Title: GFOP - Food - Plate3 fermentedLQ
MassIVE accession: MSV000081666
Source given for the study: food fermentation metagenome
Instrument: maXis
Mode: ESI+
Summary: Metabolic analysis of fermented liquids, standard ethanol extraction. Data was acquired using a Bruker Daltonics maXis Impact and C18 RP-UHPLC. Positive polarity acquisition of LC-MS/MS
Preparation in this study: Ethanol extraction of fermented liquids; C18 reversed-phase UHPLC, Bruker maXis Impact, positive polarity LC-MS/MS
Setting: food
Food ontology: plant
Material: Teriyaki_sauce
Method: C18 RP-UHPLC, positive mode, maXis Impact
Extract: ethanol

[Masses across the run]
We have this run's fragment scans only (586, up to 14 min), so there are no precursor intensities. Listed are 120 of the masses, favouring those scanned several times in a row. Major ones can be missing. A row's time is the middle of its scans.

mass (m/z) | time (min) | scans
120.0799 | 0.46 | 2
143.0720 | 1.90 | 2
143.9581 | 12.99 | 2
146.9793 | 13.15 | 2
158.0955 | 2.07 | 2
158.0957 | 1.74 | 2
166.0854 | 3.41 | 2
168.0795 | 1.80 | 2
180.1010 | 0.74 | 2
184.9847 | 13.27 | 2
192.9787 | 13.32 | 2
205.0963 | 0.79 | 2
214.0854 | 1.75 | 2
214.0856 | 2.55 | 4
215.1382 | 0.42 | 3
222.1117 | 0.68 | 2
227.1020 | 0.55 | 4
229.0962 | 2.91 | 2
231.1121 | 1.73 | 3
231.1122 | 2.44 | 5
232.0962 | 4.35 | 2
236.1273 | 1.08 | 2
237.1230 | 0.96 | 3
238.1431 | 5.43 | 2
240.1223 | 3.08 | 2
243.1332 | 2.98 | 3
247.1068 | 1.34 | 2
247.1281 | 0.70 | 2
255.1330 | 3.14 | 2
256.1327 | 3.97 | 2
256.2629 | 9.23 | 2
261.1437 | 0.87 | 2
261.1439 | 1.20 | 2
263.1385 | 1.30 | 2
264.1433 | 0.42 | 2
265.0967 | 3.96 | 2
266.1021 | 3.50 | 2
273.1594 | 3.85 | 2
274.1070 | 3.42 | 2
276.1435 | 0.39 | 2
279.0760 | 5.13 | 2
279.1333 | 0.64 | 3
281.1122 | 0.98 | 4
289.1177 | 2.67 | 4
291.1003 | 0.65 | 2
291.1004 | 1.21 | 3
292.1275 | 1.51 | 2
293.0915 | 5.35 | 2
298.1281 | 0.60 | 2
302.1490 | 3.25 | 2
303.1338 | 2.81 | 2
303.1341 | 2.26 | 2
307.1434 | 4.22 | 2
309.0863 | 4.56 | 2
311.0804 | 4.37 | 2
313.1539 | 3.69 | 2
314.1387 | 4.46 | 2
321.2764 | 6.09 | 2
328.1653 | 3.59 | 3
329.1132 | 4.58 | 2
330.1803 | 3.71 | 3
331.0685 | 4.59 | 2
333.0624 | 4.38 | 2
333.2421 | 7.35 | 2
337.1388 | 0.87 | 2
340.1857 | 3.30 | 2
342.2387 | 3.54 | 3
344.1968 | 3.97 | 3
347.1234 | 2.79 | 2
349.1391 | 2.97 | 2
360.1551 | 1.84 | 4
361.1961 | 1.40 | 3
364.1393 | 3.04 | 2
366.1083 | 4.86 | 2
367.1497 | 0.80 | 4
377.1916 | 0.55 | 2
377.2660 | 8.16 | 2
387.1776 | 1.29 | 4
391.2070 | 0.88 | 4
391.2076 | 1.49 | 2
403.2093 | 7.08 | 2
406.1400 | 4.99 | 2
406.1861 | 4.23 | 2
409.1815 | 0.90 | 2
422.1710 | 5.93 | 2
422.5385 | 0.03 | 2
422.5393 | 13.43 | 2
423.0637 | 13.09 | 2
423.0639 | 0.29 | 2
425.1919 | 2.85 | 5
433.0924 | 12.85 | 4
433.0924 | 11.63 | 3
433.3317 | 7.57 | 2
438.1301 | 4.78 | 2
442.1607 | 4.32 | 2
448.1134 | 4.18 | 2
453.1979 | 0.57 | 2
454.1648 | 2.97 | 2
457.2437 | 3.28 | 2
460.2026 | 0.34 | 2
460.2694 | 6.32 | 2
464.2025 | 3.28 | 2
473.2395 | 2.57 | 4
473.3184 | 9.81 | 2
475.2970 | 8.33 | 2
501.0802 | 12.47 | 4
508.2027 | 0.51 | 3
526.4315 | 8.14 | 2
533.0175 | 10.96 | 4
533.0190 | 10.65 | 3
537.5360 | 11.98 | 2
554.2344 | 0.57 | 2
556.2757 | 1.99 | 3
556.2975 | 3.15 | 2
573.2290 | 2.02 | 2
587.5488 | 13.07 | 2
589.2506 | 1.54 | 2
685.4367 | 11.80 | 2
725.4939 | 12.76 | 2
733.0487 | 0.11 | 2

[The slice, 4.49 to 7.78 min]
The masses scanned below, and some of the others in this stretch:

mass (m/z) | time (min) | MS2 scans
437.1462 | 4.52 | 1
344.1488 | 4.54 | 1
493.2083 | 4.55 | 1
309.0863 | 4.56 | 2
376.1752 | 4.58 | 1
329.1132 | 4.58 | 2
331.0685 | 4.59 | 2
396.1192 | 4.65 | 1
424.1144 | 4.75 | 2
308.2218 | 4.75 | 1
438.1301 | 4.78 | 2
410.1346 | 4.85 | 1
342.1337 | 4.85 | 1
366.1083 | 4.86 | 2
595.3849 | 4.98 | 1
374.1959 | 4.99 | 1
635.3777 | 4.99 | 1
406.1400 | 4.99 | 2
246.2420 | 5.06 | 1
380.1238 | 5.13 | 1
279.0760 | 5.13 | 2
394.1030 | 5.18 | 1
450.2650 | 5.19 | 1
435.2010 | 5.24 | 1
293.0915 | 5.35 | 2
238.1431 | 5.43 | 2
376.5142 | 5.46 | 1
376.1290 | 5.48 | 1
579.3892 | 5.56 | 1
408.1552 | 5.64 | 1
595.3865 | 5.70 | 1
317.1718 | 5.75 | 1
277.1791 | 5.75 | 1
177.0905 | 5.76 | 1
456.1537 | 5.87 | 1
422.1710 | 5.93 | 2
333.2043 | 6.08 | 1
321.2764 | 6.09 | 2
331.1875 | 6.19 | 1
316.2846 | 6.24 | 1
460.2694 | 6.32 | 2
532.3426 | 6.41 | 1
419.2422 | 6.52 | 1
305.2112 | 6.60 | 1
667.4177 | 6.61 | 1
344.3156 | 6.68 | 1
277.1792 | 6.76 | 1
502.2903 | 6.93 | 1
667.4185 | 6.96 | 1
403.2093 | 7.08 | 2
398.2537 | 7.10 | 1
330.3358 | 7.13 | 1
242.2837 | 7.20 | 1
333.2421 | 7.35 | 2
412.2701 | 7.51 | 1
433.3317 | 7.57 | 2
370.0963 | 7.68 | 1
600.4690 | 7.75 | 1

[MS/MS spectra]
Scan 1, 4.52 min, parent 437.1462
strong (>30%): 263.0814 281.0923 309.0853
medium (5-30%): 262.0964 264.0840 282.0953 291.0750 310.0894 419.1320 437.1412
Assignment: Likely formula C22H20N4O6 ([M+H]+, ion C22H21N4O6+).

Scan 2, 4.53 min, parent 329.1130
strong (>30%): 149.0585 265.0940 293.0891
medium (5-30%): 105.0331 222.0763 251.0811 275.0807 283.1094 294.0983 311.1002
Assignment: Tentative composition C17H17N2O5+.
Peak assignments:
105.0331 C7H5O+
149.0585 C9H9O2+
251.0811 C15H11N2O2+
265.0940 C13H15NO5+•
275.0807 C17H11N2O2+
293.0891 C17H13N2O3+
294.0983 C17H14N2O3+•
311.1002 C17H15N2O4+

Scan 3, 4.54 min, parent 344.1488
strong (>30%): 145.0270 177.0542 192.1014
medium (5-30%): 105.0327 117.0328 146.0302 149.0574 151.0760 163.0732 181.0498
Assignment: [M+H]+ of C19H21NO5, probably n-feruloyl-3-methoxytyramine, COc1cc(C=CC(=O)NCCc2ccc(O)c(OC)c2)ccc1O.
Possible structures for C19H21NO5 [M+H]+ (probability):
n-feruloyl-3-methoxytyramine, COc1cc(C=CC(=O)NCCc2ccc(O)c(OC)c2)ccc1O 0.88
not listed 0.12
Peak assignments:
105.0327 C7H5O+
117.0328 C8H5O+
145.0270 C9H5O2+
177.0542 C10H9O3+ feruloyl acylium
192.1014 C11H14NO2+

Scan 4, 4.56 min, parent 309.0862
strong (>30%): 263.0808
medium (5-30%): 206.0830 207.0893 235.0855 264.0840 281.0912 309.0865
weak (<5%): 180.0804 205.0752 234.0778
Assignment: The ion is C17H13N2O4+.
Peak assignments:
205.0752 C14H9N2+
206.0830 C14H10N2+•
235.0855 C15H11N2O+
263.0808 C16H11N2O2+
281.0912 C16H13N2O3+
309.0865 C17H13N2O4+ (precursor)

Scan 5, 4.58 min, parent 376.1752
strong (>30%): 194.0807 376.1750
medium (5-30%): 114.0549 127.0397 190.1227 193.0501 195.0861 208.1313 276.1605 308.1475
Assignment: By mass alone: 114.0549 C5H8NO2+.

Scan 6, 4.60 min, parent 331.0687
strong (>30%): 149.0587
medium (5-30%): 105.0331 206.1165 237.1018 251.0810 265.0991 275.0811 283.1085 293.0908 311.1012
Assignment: Tentative composition C17H12N2NaO4+. Another ion of the same compound would help confirm this.
Peak assignments:
105.0331 C7H5O+
149.0587 C9H9O2+
251.0810 C15H11N2O2+

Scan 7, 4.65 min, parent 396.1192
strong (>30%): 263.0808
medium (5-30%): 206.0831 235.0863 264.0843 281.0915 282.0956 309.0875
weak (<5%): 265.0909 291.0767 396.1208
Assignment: Likely formula C20H17N3O6 ([M+H]+, ion C20H18N3O6+).
Possible structures for C20H17N3O6 [M+H]+ (probability):
O=C(NC(CO)C(=O)O)c1cc2c([nH]c3ccccc32)c(-c2ccc(CO)o2)n1 (in silico) 0.20
not listed 0.80
Peak assignments:
235.0863 C15H11N2O+
263.0808 C16H11N2O2+
281.0915 C16H13N2O3+
396.1208 C20H18N3O6+ (precursor)

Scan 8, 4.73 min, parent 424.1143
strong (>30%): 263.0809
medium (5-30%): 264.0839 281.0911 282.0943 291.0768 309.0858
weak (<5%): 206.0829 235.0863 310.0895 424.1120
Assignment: Likely formula C21H17N3O7 ([M+H]+, ion C21H18N3O7+).
Possible structures for C21H17N3O7 [M+H]+ (probability):
O=C(O)CC(NC(=O)c1cc2c([nH]c3ccccc32)c(-c2ccc(CO)o2)n1)C(=O)O (in silico) 0.17
not listed 0.83
Peak assignments:
263.0809 C16H11N2O2+
281.0911 C16H13N2O3+
309.0858 C17H13N2O4+
424.1120 C21H18N3O7+ (precursor)

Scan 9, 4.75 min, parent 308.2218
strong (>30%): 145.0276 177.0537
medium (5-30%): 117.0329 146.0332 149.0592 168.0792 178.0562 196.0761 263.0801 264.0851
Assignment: Ranked ion formulas (unconfirmed): C18H30NO3+, score 0.62. Top candidate: [M+H]+ of C18H29NO3. Under C18H30NO3+: assigned product ions: 168.0792 C12H10N+, 149.0592 C9H9O2+, 145.0276 C9H5O2+, 117.0329 C8H5O+.

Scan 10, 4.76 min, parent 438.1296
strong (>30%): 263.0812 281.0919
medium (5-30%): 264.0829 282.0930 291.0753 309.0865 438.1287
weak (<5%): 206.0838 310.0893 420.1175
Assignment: Likely formula C22H19N3O7 ([M+H]+, ion C22H20N3O7+).
Possible structures for C22H19N3O7 [M+H]+ (probability):
O=C(O)CCC(NC(=O)c1cc2c([nH]c3ccccc32)c(-c2ccc(CO)o2)n1)C(=O)O (in silico) 0.21
not listed 0.79
Peak assignments:
263.0812 C16H11N2O2+
281.0919 C16H13N2O3+
291.0753 C17H11N2O3+
309.0865 C17H13N2O4+
438.1287 C22H20N3O7+ (precursor)

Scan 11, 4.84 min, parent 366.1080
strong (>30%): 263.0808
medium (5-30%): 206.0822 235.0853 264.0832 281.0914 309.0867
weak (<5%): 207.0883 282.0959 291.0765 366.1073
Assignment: Likely formula C19H15N3O5 ([M+H]+, ion C19H16N3O5+).
Possible structures for C19H15N3O5 [M+H]+ (probability):
O=C(O)CNC(=O)c1cc2c([nH]c3ccccc32)c(-c2ccc(CO)o2)n1 (in silico) 0.18
not listed 0.82
Peak assignments:
235.0853 C15H11N2O+
263.0808 C16H11N2O2+
281.0914 C16H13N2O3+
309.0867 C17H13N2O4+
366.1073 C19H16N3O5+ (precursor)

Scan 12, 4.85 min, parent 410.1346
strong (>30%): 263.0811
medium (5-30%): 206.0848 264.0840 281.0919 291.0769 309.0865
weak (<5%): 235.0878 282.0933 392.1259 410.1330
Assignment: Likely formula C21H19N3O6 ([M+H]+, ion C21H20N3O6+).
Possible structures for C21H19N3O6 [M+H]+ (probability):
CC(O)C(NC(=O)c1cc2c([nH]c3ccccc32)c(-c2ccc(CO)o2)n1)C(=O)O (in silico) 0.16
not listed 0.84
Peak assignments:
263.0811 C16H11N2O2+
281.0919 C16H13N2O3+
309.0865 C17H13N2O4+
410.1330 C21H20N3O6+ (precursor)

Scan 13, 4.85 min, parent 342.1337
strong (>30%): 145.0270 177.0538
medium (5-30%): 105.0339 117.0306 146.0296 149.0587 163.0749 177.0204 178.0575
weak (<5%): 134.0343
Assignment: The ion is C19H20NO5+.
Peak assignments:
105.0339 C7H5O+
145.0270 C9H5O2+
149.0587 C9H9O2+
163.0749 C10H11O2+
177.0538 C10H9O3+

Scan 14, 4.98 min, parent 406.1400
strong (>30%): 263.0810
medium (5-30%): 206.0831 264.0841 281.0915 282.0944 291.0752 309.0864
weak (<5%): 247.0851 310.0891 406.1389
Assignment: Likely formula C22H19N3O5 ([M+H]+, ion C22H20N3O5+).
Possible structures for C22H19N3O5 [M+H]+ (probability):
O=C(O)C1CCCN1C(=O)c1cc2c([nH]c3ccccc32)c(-c2ccc(CO)o2)n1 (in silico) 0.21
not listed 0.79
Peak assignments:
263.0810 C16H11N2O2+
281.0915 C16H13N2O3+
291.0752 C17H11N2O3+
309.0864 C17H13N2O4+
406.1389 C22H20N3O5+ (precursor)

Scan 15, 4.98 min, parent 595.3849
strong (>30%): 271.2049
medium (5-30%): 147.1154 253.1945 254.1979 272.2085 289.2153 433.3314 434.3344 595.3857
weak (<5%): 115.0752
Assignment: Neutral losses: C6H10O5 to 433.3314. By mass alone: 147.1154 C11H15+.

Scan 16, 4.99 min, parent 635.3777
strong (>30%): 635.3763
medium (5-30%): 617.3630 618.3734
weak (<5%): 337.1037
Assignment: The ion is C35H55O10+.
Peak assignments:
337.1037 C20H17O5+
617.3630 C35H53O9+
618.3734 C35H54O9+•
635.3763 C35H55O10+ (precursor)

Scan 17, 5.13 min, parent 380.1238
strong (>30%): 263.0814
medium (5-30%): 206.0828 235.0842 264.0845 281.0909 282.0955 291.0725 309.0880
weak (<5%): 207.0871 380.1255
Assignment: Likely formula C20H17N3O5 ([M+H]+, ion C20H18N3O5+).

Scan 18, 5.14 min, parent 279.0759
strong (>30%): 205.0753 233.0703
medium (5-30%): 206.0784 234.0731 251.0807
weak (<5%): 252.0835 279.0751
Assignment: The ion is C16H11N2O3+.
Peak assignments:
205.0753 C14H9N2+
233.0703 C15H9N2O+
251.0807 C15H11N2O2+
279.0751 C16H11N2O3+ (precursor)

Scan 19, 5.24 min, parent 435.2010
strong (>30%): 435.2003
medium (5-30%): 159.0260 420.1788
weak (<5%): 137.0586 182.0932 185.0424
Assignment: Ranked ion formulas (unconfirmed): C24H27N4O4+, score 0.19.

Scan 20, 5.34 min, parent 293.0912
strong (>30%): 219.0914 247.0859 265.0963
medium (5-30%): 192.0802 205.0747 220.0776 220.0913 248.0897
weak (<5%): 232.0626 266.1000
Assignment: Likely formula C17H12N2O3 ([M+H]+, ion C17H13N2O3+).
Possible structures for C17H12N2O3 [M+H]+ (probability):
Cc1ccc(-c2nc(C(=O)O)cc3c2[nH]c2ccccc23)o1 (in silico) 0.17
O=C(O)Cc1c2ccccc2n2c1[nH]c(=O)c1ccccc12 0.06
not listed 0.77
Peak assignments:
192.0802 C14H10N+
205.0747 C14H9N2+
219.0914 C15H11N2+
247.0859 C16H11N2O+
265.0963 C16H13N2O2+

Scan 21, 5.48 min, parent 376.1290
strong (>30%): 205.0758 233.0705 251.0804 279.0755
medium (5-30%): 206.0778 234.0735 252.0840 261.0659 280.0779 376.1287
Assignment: Tentative composition C21H18N3O4+.
Possible structures for C21H17N3O4 [M+H]+ (probability):
O=C(O)C1CCCN1C(=O)c1cc2c([nH]c3ccccc32)c(-c2ccoc2)n1 (in silico) 0.14
not listed 0.86
Peak assignments:
205.0758 C14H9N2+
233.0705 C15H9N2O+
251.0804 C15H11N2O2+
279.0755 C16H11N2O3+
376.1287 C21H18N3O4+ (precursor)

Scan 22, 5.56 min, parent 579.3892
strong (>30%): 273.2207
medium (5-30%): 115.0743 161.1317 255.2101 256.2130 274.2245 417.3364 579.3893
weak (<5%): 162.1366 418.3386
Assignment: [M+H]+ of C33H54O8; probably Timosaponin a1, CC1CCC2(OC1)OC1CC3C4CCC5CC(OC6OC(CO)C(O)C(O)C6O)CCC5(C)C4CCC3(C)C1C2C or a near isomer.
Possible structures (probability):
Timosaponin a1, CC1CCC2(OC1)OC1CC3C4CCC5CC(OC6OC(CO)C(O)C(O)C6O)CCC5(C)C4CCC3(C)C1C2C as [M+H]+ 0.20
Asparagoside B, CC(CCC1(O)OC2CC3C4CCC5CC(O)CCC5(C)C4CCC3(C)C2C1C)COC1OC(CO)C(O)C(O)C1O as [M+H-H2O]+ 0.07
not listed 0.73
Peak assignments:
115.0743 C6H11O2+
161.1317 C12H17+
255.2101 C19H27+
273.2207 C19H29O+
579.3893 C33H55O8+ (precursor)

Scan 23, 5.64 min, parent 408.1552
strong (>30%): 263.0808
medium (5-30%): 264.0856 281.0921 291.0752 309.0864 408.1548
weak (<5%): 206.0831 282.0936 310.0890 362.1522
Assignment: Likely formula C22H21N3O5 ([M+H]+, ion C22H22N3O5+).
Possible structures for C22H21N3O5 [M+H]+ (probability):
CC(C)C(NC(=O)c1cc2c([nH]c3ccccc32)c(-c2ccc(CO)o2)n1)C(=O)O (in silico) 0.23
not listed 0.77
Peak assignments:
263.0808 C16H11N2O2+
281.0921 C19H11N3+•
291.0752 C17H11N2O3+
309.0864 C17H13N2O4+
408.1548 C22H22N3O5+ (precursor)

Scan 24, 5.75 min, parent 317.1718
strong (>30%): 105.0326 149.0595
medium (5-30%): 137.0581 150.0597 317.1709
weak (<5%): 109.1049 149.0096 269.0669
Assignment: Tentative composition C17H26NaO4+.
Peak assignments:
105.0326 C7H5O+
137.0581 C8H9O2+
149.0595 C9H9O2+
317.1709 C17H26NaO4+ (precursor)

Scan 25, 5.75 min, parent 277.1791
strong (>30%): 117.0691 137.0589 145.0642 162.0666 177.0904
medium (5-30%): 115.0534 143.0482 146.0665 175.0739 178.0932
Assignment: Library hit: 6-Gingerol; C17H26O4; [M+H-H2O]+; CCCCCC(O)CC(=O)CCc1ccc(O)c(OC)c1.
Peak assignments:
115.0534 C9H7+
117.0691 C9H9+
137.0589 C8H9O2+
143.0482 C10H7O+
145.0642 C10H9O+
162.0666 C10H10O2+•
175.0739 C11H11O2+
177.0904 C11H13O2+

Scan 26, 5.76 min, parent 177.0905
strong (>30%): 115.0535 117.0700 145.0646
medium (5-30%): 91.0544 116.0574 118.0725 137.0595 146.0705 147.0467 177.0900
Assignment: The ion is C11H13O2+.
Peak assignments:
91.0544 C7H7+
115.0535 C9H7+
117.0700 C9H9+
137.0595 C8H9O2+
145.0646 C10H9O+
177.0900 C11H13O2+ (precursor)

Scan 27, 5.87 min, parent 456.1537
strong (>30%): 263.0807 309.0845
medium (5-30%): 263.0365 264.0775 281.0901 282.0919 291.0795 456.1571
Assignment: Likely formula C26H21N3O5 ([M+H]+, ion C26H22N3O5+).
Possible structures for C26H21N3O5 [M+H]+ (probability):
O=C(NC(Cc1ccccc1)C(=O)O)c1cc2c([nH]c3ccccc32)c(-c2ccc(CO)o2)n1 (in silico) 0.21
not listed 0.79
Peak assignments:
263.0807 C16H11N2O2+
281.0901 C16H13N2O3+
309.0845 C17H13N2O4+
456.1571 C26H22N3O5+ (precursor)

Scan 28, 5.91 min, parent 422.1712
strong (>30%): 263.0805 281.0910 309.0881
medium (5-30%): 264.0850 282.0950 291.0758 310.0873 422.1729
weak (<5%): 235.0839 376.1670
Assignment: Likely formula C23H23N3O5 ([M+H]+, ion C23H24N3O5+).
Possible structures for C23H23N3O5 [M+H]+ (probability):
CC(C)CC(NC(=O)c1cc2c([nH]c3ccccc32)c(-c2ccc(CO)o2)n1)C(=O)O (in silico) 0.11
CCC(C)C(NC(=O)c1cc2c([nH]c3ccccc32)c(-c2ccc(CO)o2)n1)C(=O)O (in silico) 0.08
not listed 0.81
Peak assignments:
263.0805 C16H11N2O2+
281.0910 C16H13N2O3+
291.0758 C17H11N2O3+
422.1729 C23H24N3O5+ (precursor)

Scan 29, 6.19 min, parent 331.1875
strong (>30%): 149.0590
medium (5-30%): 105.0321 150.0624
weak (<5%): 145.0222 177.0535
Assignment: Tentative composition C18H28NaO4+.
Possible structures for C18H28O4 [M+Na]+ (probability):
2-(2-heptoxyethoxy)ethyl benzoate, CCCCCCCOCCOCCOC(=O)c1ccccc1 0.47
not listed 0.53
Peak assignments:
105.0321 C7H5O+
149.0590 C9H9O2+

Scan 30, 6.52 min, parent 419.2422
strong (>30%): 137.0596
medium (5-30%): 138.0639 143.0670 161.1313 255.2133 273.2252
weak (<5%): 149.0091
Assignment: Tentative composition C24H35O6+.
Peak assignments:
137.0596 C8H9O2+
161.1313 C12H17+

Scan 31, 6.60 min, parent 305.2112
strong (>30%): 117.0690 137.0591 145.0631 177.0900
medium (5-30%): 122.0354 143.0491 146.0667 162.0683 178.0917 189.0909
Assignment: [M+H-H2O]+ of C19H30O4, probably 8-Gingerol, CCCCCCCC(O)CC(=O)CCc1ccc(O)c(OC)c1.
Possible structures for C19H30O4 [M+H-H2O]+ (probability):
8-Gingerol, CCCCCCCC(O)CC(=O)CCc1ccc(O)c(OC)c1 0.73
not listed 0.27
Peak assignments:
117.0690 C9H9+
137.0591 C8H9O2+ from *Cc1ccc(O)c(OC)c1
143.0491 C10H7O+
145.0631 C10H9O+
177.0900 C11H13O2+
189.0909 C12H13O2+

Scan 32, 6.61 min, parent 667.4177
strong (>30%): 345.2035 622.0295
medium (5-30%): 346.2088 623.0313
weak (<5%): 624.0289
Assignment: Appears at about the same time as scan 31, and together they fit one molecule, C19H30O4, as [M+H-H2O]+ there and [2M+Na]+ here. That would make the ion C38H60NaO8+.

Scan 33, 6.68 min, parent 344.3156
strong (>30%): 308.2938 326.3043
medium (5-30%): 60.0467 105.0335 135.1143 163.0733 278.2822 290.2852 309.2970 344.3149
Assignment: Ranked ion formulas (unconfirmed): C20H42NO3+, score 0.92. Top candidate: [M+H]+ of C20H41NO3. Under C20H42NO3+: fragments: 326.3043 C20H40NO2+, 308.2938 C20H38NO+, 278.2822 C19H36N+. Neutral losses: H2O to 326.3043, 2 H2O to 308.2938.

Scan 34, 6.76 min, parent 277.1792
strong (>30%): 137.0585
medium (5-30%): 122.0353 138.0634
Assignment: The ion is C17H25O3+. Class: Phenols.
Peak assignments:
122.0353 C7H6O2+•
137.0585 C8H9O2+

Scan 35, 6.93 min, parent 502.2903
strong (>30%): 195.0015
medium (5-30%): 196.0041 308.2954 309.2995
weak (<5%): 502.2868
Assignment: [M+Na]+ of C23H46NO7P; a weak lead is GP-NAE 18:1, CCCCCCCCC=CCCCCCCCC(=O)NCCOP(=O)(O)OCC(O)CO or something close to it. Class: Glycerophospholipids.
Peak assignments:
195.0015 C3H9NaO6P+
502.2868 C23H46NNaO7P+ (precursor)

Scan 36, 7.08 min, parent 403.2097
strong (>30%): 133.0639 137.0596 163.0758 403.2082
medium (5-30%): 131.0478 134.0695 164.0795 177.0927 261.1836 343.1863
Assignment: [M+Na]+ of C21H32O6; probably Diacetoxy-6-gingerdiol, CCCCCC(CC(CCc1ccc(O)c(OC)c1)OC(C)=O)OC(C)=O or a near isomer. Class: Fatty Acyls.
Peak assignments:
131.0478 C9H7O+
133.0639 C9H9O+
137.0596 C8H9O2+
261.1836 C17H25O2+
343.1863 C19H28NaO4+
403.2082 C21H32NaO6+ (precursor)

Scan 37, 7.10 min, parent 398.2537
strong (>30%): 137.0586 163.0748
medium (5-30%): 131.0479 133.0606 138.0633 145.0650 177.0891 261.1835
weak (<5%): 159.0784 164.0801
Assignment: Elutes with scan 36, and together they fit one molecule, C21H32O6, as [M+Na]+ there and [M+NH4]+ here. [M+NH4]+ of C21H32O6; a weak lead is Diacetoxy-6-gingerdiol, CCCCCC(CC(CCc1ccc(O)c(OC)c1)OC(C)=O)OC(C)=O or something close to it. Class: Fatty Acyls.
Peak assignments:
131.0479 C9H7O+
137.0586 C8H9O2+
145.0650 C10H9O+
163.0748 C10H11O2+
177.0891 C11H13O2+
261.1835 C17H25O2+

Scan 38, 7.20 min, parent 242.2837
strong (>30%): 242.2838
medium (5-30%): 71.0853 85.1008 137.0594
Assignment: The ion is C16H36N+.
Peak assignments:
71.0853 C5H11+
85.1008 C6H13+
242.2838 C16H36N+ (precursor)

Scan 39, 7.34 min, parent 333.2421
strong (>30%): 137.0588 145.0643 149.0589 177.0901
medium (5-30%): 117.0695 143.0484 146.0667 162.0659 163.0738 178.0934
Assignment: The ion is C21H33O3+.
Peak assignments:
117.0695 C9H9+
137.0588 C8H9O2+
143.0484 C10H7O+
145.0643 C10H9O+
149.0589 C9H9O2+
162.0659 C10H10O2+•
163.0738 C10H11O2+
177.0901 C11H13O2+

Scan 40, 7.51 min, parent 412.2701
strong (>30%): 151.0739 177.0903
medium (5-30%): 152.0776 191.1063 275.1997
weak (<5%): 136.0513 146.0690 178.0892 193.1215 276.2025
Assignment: [M+NH4]+ of C22H34O6; probably CCCCCC(CC(CCc1ccc(OC)c(OC)c1)OC(C)=O)OC(C)=O or a near isomer.
Peak assignments:
151.0739 C9H11O2+
177.0903 C11H13O2+
191.1063 C12H15O2+
275.1997 C18H27O2+

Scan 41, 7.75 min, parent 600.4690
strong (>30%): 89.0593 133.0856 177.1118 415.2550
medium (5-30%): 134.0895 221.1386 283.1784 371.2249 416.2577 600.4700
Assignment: [M+NH4]+ of C30H62O10; probably Polidocanol, CCCCCCCCCCCCOCCOCCOCCOCCOCCOCCOCCOCCOCCO or a near isomer.
Peak assignments:
89.0593 C4H9O2+
133.0856 C6H13O3+
177.1118 C8H17O4+
371.2249 C16H35O9+
600.4700 C30H66NO10+ (precursor)

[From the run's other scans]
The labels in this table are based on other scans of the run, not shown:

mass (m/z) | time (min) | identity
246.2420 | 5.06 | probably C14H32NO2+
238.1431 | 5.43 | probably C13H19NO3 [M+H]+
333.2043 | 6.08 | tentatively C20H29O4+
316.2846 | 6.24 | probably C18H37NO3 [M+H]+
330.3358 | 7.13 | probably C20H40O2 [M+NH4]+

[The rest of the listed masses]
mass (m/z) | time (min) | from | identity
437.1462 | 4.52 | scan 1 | probably C22H20N4O6 [M+H]+
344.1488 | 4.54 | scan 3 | likely n-feruloyl-3-methoxytyramine, C19H21NO5 [M+H]+
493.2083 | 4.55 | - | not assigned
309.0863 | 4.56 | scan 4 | C17H13N2O4+
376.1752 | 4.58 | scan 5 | not assigned
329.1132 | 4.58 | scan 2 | tentatively C17H17N2O5+
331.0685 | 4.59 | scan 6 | tentatively C17H12N2NaO4+
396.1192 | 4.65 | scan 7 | probably C20H17N3O6 [M+H]+
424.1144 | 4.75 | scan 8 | probably C21H17N3O7 [M+H]+
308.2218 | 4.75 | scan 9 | not assigned
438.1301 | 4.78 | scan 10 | probably C22H19N3O7 [M+H]+
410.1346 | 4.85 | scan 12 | probably C21H19N3O6 [M+H]+
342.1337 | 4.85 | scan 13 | C19H20NO5+
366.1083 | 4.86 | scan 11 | probably C19H15N3O5 [M+H]+
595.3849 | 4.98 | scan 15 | not assigned
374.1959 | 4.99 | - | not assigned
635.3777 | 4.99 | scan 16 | C35H55O10+
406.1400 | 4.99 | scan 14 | probably C22H19N3O5 [M+H]+
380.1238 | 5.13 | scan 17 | probably C20H17N3O5 [M+H]+
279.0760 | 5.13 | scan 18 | C16H11N2O3+
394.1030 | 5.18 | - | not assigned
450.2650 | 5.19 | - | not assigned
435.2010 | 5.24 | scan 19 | not assigned
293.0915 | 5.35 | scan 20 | probably C17H12N2O3 [M+H]+
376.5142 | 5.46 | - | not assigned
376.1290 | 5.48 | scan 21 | tentatively C21H18N3O4+
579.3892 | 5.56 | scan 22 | likely Timosaponin a1 or an isomer, C33H54O8 [M+H]+
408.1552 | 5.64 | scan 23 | probably C22H21N3O5 [M+H]+
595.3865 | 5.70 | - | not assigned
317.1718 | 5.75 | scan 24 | tentatively C17H26NaO4+
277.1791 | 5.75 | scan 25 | putatively 6-Gingerol, C17H26O4 [M+H-H2O]+
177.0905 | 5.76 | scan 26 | C11H13O2+
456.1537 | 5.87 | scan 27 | probably C26H21N3O5 [M+H]+
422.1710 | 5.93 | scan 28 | probably C23H23N3O5 [M+H]+
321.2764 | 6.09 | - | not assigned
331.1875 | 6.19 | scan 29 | tentatively C18H28NaO4+
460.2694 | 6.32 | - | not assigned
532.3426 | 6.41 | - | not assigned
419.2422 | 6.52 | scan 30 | tentatively C24H35O6+
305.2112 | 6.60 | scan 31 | likely 8-Gingerol, C19H30O4 [M+H-H2O]+
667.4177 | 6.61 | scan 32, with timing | probably [2M+Na]+ of the molecule that gives 305.2112 (likely 8-Gingerol)
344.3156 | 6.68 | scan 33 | not assigned
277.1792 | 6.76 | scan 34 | C17H25O3+
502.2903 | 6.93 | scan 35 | tentatively GP-NAE 18:1 or an isomer, C23H46NO7P [M+Na]+
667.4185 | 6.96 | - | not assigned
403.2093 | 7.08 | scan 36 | likely Diacetoxy-6-gingerdiol or an isomer, C21H32O6 [M+Na]+
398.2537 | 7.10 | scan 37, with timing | probably [M+NH4]+ of the molecule that gives 403.2093 (likely Diacetoxy-6-gingerdiol or an isomer)
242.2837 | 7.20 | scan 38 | C16H36N+
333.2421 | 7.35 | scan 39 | C21H33O3+
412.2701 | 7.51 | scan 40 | likely CCCCCC(CC(CCc1ccc(OC)c(OC)c1)OC(C)=O)OC(C)=O or an isomer, C22H34O6 [M+NH4]+
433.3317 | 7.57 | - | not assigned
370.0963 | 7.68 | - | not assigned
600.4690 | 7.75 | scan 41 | likely Polidocanol or an isomer, C30H62O10 [M+NH4]+, usually a lab contaminant

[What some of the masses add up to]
- At 6.60 min, 2 masses probably come from one molecule, likely 8-Gingerol (C19H30O4): 305.2112 [M+H-H2O]+ and 667.4177 [2M+Na]+.
- At 7.08 min, 2 masses probably come from one molecule, likely Diacetoxy-6-gingerdiol or an isomer (C21H32O6): 403.2093 [M+Na]+ and 398.2537 [M+NH4]+.